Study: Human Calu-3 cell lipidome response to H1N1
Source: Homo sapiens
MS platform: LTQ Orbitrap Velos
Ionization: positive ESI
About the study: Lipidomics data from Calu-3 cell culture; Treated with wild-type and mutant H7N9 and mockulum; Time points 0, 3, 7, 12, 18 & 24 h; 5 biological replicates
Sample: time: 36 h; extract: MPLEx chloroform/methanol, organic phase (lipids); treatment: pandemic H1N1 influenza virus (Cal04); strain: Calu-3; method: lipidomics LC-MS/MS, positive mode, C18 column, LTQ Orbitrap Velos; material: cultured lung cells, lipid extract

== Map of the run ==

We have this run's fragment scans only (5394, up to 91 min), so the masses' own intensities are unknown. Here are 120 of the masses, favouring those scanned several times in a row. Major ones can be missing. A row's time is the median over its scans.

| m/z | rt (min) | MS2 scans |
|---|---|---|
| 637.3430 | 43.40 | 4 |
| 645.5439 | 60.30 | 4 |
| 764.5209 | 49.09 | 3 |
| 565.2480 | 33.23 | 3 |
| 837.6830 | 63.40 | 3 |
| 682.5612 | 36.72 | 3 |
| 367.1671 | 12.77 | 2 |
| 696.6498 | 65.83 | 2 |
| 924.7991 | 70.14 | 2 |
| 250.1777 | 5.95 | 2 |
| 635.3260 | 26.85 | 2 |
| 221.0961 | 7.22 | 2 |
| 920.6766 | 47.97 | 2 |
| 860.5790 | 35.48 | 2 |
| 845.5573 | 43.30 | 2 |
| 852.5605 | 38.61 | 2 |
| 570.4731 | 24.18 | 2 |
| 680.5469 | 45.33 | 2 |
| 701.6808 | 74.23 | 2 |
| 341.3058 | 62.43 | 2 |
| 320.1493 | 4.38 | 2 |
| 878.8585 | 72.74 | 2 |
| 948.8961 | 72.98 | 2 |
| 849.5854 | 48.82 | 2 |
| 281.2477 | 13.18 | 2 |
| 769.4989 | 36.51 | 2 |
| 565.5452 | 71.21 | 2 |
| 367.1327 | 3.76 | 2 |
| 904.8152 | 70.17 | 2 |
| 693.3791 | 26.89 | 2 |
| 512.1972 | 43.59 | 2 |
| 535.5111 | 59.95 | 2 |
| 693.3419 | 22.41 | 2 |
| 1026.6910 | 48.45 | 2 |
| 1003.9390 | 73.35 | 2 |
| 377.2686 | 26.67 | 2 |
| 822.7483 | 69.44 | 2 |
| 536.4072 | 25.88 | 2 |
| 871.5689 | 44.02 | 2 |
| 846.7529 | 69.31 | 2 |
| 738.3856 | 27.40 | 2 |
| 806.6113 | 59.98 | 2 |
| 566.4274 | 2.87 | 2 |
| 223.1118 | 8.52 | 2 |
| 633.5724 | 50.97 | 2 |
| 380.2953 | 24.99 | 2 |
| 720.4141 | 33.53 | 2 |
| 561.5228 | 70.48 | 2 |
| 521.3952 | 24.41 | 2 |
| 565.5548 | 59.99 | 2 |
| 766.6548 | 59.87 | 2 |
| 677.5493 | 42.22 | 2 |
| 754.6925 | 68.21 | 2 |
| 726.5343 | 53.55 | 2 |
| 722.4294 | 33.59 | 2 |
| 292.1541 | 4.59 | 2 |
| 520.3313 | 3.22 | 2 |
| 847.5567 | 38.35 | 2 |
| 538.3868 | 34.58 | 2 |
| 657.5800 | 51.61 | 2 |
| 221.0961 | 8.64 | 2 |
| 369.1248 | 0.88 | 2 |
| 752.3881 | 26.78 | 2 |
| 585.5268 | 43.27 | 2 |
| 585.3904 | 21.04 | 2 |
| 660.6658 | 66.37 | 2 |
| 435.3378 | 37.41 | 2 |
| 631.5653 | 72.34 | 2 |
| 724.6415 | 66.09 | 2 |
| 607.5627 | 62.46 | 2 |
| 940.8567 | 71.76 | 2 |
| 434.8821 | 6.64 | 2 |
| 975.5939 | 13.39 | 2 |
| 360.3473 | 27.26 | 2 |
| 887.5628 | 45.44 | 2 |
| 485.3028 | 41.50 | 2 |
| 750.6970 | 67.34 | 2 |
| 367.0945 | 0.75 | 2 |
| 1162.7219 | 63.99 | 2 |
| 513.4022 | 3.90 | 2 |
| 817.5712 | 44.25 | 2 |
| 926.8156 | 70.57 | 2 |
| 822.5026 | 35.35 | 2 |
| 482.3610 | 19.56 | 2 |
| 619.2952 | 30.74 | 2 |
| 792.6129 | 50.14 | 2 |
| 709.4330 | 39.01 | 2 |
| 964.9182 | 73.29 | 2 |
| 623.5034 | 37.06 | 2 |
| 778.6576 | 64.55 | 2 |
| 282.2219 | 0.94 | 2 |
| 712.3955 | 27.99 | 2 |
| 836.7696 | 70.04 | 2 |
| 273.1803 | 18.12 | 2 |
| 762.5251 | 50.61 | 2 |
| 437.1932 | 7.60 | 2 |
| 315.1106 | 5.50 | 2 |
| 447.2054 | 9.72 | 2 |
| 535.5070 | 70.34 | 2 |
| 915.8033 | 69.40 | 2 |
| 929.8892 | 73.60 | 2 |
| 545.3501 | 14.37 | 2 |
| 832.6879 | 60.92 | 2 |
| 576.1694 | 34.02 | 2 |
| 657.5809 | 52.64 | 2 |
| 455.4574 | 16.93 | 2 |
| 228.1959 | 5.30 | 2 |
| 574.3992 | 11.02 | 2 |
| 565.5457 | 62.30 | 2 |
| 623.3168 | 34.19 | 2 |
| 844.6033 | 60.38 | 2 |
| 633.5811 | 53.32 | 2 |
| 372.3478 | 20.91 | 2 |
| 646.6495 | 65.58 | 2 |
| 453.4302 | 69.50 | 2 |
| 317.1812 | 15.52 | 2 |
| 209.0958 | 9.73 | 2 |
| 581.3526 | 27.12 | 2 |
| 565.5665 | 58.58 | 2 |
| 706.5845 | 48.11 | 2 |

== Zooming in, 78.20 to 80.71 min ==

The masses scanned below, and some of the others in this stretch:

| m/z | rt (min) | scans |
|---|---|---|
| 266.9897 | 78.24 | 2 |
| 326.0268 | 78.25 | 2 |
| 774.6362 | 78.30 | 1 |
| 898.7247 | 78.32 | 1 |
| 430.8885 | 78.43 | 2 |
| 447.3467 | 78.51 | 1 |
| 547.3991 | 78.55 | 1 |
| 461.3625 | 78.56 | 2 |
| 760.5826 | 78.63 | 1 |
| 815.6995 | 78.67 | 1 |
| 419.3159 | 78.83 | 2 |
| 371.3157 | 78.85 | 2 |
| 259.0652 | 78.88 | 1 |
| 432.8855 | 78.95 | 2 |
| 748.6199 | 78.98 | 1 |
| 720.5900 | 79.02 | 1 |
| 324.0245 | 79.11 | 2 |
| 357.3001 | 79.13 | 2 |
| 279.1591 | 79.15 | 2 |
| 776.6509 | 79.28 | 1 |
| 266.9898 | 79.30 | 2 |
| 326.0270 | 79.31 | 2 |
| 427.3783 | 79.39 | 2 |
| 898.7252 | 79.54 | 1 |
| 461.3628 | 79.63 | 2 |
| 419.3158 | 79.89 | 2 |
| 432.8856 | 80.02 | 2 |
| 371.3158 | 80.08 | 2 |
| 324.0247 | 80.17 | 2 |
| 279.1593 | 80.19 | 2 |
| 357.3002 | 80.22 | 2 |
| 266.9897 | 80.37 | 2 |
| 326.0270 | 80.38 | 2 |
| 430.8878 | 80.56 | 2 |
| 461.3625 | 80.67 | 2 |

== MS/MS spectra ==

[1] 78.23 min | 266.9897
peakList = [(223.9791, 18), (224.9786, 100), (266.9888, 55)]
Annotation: Reads as inorganic or metal-containing ion.

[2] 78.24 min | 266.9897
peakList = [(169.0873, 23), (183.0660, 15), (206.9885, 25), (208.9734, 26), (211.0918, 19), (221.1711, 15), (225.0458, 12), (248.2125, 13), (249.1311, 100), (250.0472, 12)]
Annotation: Reads as inorganic or metal-containing ion. A better scan would help confirm this.

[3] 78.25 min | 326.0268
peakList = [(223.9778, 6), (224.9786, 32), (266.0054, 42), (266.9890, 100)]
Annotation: Reads as inorganic or metal-containing ion. A better scan would help confirm this.

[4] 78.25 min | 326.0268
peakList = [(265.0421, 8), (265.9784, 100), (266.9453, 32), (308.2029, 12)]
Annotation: Reads as inorganic or metal-containing ion.

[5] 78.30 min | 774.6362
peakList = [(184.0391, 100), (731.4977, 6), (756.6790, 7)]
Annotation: Ion formula probably C44H89NO7P+.

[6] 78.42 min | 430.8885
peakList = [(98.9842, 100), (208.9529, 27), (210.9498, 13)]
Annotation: Reads as inorganic or metal-containing ion.

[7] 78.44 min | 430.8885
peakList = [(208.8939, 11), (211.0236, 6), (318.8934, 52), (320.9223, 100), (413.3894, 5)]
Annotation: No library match. Formula candidates: C8H9BrNaO12S+ 0.74. If right, neutral C8H9BrO12S, [M+Na]+.

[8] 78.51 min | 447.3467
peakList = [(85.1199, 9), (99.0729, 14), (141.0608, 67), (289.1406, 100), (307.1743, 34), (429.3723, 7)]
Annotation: Ion formula probably C28H47O4+. A better scan would help confirm this. Much of the strong signal is not assigned to this ion.

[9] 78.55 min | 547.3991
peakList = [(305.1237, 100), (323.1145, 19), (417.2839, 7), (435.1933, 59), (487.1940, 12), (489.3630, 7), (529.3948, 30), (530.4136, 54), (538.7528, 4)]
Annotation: The ion is C33H55O6+. A better scan would help confirm this. Much of the strong signal is not assigned to this ion.

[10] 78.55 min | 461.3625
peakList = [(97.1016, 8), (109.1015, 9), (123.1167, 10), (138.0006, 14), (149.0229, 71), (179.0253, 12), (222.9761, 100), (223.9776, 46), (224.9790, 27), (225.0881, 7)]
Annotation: Ion formula probably C29H49O4+. A better scan would help confirm this. Much of the strong signal is not assigned to this ion.

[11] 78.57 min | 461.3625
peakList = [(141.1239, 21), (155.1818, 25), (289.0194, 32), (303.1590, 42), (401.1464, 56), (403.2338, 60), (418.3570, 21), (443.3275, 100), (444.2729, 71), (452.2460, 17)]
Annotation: Ion formula probably C29H49O4+. A better scan would help confirm this. Much of the strong signal is not assigned to this ion.

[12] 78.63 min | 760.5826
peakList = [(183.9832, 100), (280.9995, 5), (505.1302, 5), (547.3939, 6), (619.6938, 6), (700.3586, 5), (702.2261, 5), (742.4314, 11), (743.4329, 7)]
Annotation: Ion formula probably C42H83NO8P+. A better scan would help confirm this. Much of the strong signal is not assigned to this ion.

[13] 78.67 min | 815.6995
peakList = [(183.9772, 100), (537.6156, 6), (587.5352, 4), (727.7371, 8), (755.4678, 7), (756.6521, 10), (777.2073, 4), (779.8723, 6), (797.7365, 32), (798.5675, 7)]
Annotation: Ion formula probably C47H96N2O6P+.

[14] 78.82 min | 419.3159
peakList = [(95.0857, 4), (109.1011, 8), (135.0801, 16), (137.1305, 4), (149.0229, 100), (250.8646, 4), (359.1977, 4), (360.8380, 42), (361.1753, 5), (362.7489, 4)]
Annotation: C26H43O4+; most likely C26H42O4 as [M+H]+. No structure assigned.
Fragment ions: m/z 95.0857 C7H11+; m/z 109.1011 C8H13+; m/z 135.0801 C9H11O+; m/z 149.0229 C8H5O3+

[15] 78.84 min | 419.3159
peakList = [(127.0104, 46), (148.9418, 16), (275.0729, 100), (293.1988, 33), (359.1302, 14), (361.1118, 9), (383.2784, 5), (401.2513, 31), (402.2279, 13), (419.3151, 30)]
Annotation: Ion formula probably C26H43O4+. A better scan would help confirm this. Much of the strong signal is not assigned to this ion.

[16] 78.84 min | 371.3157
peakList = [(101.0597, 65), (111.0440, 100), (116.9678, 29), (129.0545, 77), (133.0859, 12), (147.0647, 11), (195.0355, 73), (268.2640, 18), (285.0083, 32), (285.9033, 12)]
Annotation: [M+H]+ of C22H42O4; a weak lead is Di(2-ethylhexyl) adipate, CCCCC(CC)COC(=O)CCCCC(=O)OCC(CC)CCCC or something close to it. Likely class: Fatty Acyls.
Possible structures for C22H42O4 [M+H]+ (probability): Di(2-ethylhexyl) adipate, CCCCC(CC)COC(=O)CCCCC(=O)OCC(CC)CCCC: 0.38; Dioctyl adipate, CCCCCCCCOC(=O)CCCCC(=O)OCCCCCCCC: 0.05; not listed: 0.57
Fragment ions: m/z 101.0597 C5H9O2+; m/z 111.0440 C6H7O2+; m/z 129.0545 C6H9O3+; m/z 147.0647 C6H11O4+

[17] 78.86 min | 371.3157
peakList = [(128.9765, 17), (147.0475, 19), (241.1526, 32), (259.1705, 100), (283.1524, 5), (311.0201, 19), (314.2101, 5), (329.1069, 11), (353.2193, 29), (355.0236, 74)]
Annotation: The ion is C22H43O4+. A better scan would help confirm this. Much of the strong signal is not assigned to this ion.

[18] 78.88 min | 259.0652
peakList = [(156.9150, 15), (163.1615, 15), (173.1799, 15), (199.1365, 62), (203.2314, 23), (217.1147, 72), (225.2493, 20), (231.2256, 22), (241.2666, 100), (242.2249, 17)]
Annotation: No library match. No confident formula.

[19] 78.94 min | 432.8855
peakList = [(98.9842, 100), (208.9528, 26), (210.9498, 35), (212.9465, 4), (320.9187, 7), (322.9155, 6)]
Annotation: Reads as inorganic or metal-containing ion.

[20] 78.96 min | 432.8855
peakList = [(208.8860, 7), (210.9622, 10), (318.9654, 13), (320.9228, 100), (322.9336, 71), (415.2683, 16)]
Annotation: Reads as inorganic or metal-containing ion. A better scan would help confirm this.

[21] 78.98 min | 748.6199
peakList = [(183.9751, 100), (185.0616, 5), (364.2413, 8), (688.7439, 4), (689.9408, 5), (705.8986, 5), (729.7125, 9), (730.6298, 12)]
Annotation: Ion formula probably C42H87NO7P+. A better scan would help confirm this.

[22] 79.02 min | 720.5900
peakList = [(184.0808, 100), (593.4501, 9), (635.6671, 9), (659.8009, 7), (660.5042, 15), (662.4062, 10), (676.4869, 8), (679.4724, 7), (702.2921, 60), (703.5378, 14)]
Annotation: Ion formula probably C40H83NO7P+.

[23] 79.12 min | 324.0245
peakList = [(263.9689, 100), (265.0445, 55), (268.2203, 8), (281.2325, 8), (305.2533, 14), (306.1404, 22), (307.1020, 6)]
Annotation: Reads as inorganic or metal-containing ion. A better scan would help confirm this.

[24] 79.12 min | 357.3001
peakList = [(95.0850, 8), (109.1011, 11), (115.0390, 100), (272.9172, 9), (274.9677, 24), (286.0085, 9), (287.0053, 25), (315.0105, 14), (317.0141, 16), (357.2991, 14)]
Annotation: C21H41O4+; most likely C21H40O4 as [M+H]+. No structure assigned. Likely class: Fatty Acyls.
Fragment ions: m/z 95.0850 C7H11+; m/z 109.1011 C8H13+; m/z 115.0390 C5H7O3+; m/z 357.2991 C21H41O4+ precursor

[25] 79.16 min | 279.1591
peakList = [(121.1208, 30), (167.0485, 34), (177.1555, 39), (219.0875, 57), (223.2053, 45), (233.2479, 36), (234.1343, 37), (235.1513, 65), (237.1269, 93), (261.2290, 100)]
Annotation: The ion is C16H23O4+. A better scan would help confirm this. Much of the strong signal is not assigned to this ion.

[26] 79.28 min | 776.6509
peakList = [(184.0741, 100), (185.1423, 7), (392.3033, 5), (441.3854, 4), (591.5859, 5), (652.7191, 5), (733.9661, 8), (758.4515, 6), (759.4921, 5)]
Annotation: Level 3: PC O-36:0 | C44H90NO7P | [M+H]+.
Fragment ions: m/z 184.0741 C5H15NO4P+; m/z 591.5859 C43H75+

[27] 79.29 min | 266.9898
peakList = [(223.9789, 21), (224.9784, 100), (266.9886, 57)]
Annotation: Reads as inorganic or metal-containing ion.

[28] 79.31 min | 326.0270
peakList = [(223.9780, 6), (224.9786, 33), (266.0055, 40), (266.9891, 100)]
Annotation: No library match. Formula candidates: C14H7F3NO5+ 0.35. Losses from the precursor: C2H4O2 to 266.0055.

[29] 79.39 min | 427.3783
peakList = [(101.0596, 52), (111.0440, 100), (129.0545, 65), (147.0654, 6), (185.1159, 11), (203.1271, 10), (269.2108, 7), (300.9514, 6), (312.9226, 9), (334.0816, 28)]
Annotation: C26H51O4+; most likely C26H50O4 as [M+H]+. No structure assigned. Likely class: Fatty Acyls.
Possible structures for C26H50O4 [M+H]+ (probability): bis(8-methylnonyl) hexanedioate, CC(C)CCCCCCCOC(=O)CCCCC(=O)OCCCCCCCC(C)C: 0.21; didecyl hexanedioate, CCCCCCCCCCOC(=O)CCCCC(=O)OCCCCCCCCCC: 0.08; bis(5-methyl-2-propan-2-ylhexyl) hexanedioate, CC(C)CCC(COC(=O)CCCCC(=O)OCC(CCC(C)C)C(C)C)C(C)C: 0.03; not listed: 0.68
Fragment ions: m/z 101.0596 C5H9O2+; m/z 111.0440 C6H7O2+; m/z 129.0545 C6H9O3+; m/z 147.0654 C6H11O4+; m/z 203.1271 C10H19O4+; m/z 269.2108 C16H29O3+

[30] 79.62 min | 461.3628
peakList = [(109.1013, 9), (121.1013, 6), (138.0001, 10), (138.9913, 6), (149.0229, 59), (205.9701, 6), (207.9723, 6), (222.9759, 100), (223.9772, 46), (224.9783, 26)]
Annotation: Ion formula probably C29H49O4+. A better scan would help confirm this. Much of the strong signal is not assigned to this ion.

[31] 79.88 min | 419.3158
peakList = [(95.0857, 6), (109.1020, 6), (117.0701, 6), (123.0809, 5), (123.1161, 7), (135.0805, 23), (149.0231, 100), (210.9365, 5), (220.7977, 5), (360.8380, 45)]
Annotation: C26H43O4+; most likely C26H42O4 as [M+H]+. No structure assigned. Likely class: Benzene and substituted derivatives.
Fragment ions: m/z 95.0857 C7H11+; m/z 109.1020 C8H13+; m/z 117.0701 C9H9+; m/z 123.0809 C8H11O+; m/z 123.1161 C9H15+; m/z 135.0805 C9H11O+; m/z 149.0231 C8H5O3+

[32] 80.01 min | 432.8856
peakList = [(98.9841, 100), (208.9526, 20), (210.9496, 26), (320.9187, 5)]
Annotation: Reads as inorganic or metal-containing ion.

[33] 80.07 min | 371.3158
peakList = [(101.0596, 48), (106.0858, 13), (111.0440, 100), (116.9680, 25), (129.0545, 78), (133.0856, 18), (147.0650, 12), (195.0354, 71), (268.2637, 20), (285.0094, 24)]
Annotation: [M+H]+ of C22H42O4; a weak lead is Di(2-ethylhexyl) adipate, CCCCC(CC)COC(=O)CCCCC(=O)OCC(CC)CCCC or something close to it. Likely class: Fatty Acyls.
Possible structures for C22H42O4 [M+H]+ (probability): Di(2-ethylhexyl) adipate, CCCCC(CC)COC(=O)CCCCC(=O)OCC(CC)CCCC: 0.38; Dioctyl adipate, CCCCCCCCOC(=O)CCCCC(=O)OCCCCCCCC: 0.05; not listed: 0.57
Fragment ions: m/z 101.0596 C5H9O2+; m/z 111.0440 C6H7O2+; m/z 129.0545 C6H9O3+; m/z 147.0650 C6H11O4+

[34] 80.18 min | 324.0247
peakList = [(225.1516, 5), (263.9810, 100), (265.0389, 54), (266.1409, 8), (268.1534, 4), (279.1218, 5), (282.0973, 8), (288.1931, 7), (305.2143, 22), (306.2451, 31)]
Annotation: Reads as inorganic or metal-containing ion. A better scan would help confirm this.

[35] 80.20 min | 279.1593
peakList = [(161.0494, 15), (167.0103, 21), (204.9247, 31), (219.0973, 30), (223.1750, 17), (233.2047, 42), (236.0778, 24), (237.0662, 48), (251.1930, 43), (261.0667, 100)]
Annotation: The ion is C16H23O4+. A better scan would help confirm this.

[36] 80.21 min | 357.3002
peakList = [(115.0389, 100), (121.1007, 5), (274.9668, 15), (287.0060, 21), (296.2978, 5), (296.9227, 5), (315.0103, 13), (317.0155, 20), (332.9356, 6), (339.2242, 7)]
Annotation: C21H41O4+; most likely C21H40O4 as [M+H]+. No structure assigned. Likely class: Fatty Acyls.
Possible structures for C21H40O4 [M+H]+ (probability): 5-hexadecoxy-5-oxopentanoic acid, CCCCCCCCCCCCCCCCOC(=O)CCCC(=O)O: 0.13; bis(2-ethylhexyl) pentanedioate, CCCCC(CC)COC(=O)CCCC(=O)OCC(CC)CCCC: 0.07; not listed: 0.80
Fragment ions: m/z 115.0389 C5H7O3+; m/z 121.1007 C9H13+

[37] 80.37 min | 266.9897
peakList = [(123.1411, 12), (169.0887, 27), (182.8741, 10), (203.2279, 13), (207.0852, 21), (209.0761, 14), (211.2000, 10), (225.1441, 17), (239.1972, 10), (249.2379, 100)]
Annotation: Reads as inorganic or metal-containing ion. A better scan would help confirm this.

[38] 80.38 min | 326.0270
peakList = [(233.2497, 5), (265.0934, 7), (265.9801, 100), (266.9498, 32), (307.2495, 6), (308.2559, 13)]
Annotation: Reads as inorganic or metal-containing ion. A better scan would help confirm this.

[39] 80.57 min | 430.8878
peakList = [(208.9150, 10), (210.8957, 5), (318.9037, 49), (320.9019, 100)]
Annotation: Reads as inorganic or metal-containing ion. A better scan would help confirm this.

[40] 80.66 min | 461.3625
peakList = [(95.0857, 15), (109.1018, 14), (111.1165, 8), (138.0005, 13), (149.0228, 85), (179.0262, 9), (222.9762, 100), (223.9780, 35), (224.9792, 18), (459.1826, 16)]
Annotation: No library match. No confident formula. Low-mass fragments fit 111.1165 C8H15+, 109.1018 C8H13+, 95.0857 C7H11+.

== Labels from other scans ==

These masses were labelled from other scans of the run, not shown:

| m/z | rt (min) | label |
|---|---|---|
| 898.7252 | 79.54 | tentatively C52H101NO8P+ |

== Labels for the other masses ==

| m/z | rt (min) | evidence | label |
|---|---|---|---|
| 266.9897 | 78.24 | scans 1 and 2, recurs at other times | probably an inorganic or metal-containing ion (perhaps background, or a peak's tail) |
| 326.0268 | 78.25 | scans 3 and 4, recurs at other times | probably an inorganic or metal-containing ion (perhaps background, or a peak's tail) |
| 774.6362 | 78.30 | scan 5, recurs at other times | tentatively C44H89NO7P+ (perhaps background, or a peak's tail) |
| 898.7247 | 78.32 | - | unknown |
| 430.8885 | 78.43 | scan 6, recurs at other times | probably an inorganic or metal-containing ion (perhaps background, or a peak's tail) |
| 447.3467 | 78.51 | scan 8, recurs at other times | tentatively C28H47O4+ (the spectrum may be mixed) (perhaps background, or a peak's tail) |
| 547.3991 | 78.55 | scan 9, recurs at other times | probably C33H55O6+ (the spectrum may be mixed) (perhaps background, or a peak's tail) |
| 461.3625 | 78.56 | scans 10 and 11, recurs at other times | tentatively C29H49O4+ (the spectrum may be mixed) (perhaps background, or a peak's tail) |
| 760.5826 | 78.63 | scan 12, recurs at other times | tentatively C42H83NO8P+ (the spectrum may be mixed) (perhaps background, or a peak's tail) |
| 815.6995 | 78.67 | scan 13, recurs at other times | tentatively C47H96N2O6P+ (perhaps background, or a peak's tail) |
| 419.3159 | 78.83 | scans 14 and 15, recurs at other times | probably C26H42O4 [M+H]+ (perhaps background, or a peak's tail) |
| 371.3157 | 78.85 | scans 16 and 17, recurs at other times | tentatively Di(2-ethylhexyl) adipate or an isomer, C22H42O4 [M+H]+, usually a lab contaminant (perhaps background, or a peak's tail) |
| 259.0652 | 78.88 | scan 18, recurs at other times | unknown (perhaps background, or a peak's tail) |
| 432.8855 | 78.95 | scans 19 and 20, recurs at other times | probably an inorganic or metal-containing ion (perhaps background, or a peak's tail) |
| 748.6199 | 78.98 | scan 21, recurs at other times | tentatively C42H87NO7P+ (perhaps background, or a peak's tail) |
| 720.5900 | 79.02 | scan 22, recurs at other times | tentatively C40H83NO7P+ (perhaps background, or a peak's tail) |
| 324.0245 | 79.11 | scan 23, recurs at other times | probably an inorganic or metal-containing ion (perhaps background, or a peak's tail) |
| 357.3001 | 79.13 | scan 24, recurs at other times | probably C21H40O4 [M+H]+ (perhaps background, or a peak's tail) |
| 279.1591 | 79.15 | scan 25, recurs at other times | probably C16H23O4+ (the spectrum may be mixed) (perhaps background, or a peak's tail) |
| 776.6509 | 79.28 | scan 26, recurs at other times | PC O-36:0, C44H90NO7P [M+H]+ (perhaps background, or a peak's tail) |
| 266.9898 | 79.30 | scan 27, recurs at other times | probably an inorganic or metal-containing ion (perhaps background, or a peak's tail) |
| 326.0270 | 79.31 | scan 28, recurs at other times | unknown (perhaps background, or a peak's tail) |
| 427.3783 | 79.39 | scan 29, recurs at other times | probably C26H50O4 [M+H]+ (perhaps background, or a peak's tail) |
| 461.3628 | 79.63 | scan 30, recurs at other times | tentatively C29H49O4+ (the spectrum may be mixed) (perhaps background, or a peak's tail) |
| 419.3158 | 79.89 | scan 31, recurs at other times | probably C26H42O4 [M+H]+ (perhaps background, or a peak's tail) |
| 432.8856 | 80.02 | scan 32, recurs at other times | probably an inorganic or metal-containing ion (perhaps background, or a peak's tail) |
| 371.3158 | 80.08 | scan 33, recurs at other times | tentatively Di(2-ethylhexyl) adipate or an isomer, C22H42O4 [M+H]+, usually a lab contaminant (perhaps background, or a peak's tail) |
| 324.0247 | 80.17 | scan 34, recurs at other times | probably an inorganic or metal-containing ion (perhaps background, or a peak's tail) |
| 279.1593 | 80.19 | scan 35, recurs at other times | probably C16H23O4+ (perhaps background, or a peak's tail) |
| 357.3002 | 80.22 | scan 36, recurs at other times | probably C21H40O4 [M+H]+ (perhaps background, or a peak's tail) |
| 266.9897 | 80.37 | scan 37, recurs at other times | probably an inorganic or metal-containing ion (perhaps background, or a peak's tail) |
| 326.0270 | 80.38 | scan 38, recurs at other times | probably an inorganic or metal-containing ion (perhaps background, or a peak's tail) |
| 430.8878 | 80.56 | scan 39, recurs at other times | probably an inorganic or metal-containing ion (perhaps background, or a peak's tail) |
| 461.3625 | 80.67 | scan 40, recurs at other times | unknown (perhaps background, or a peak's tail) |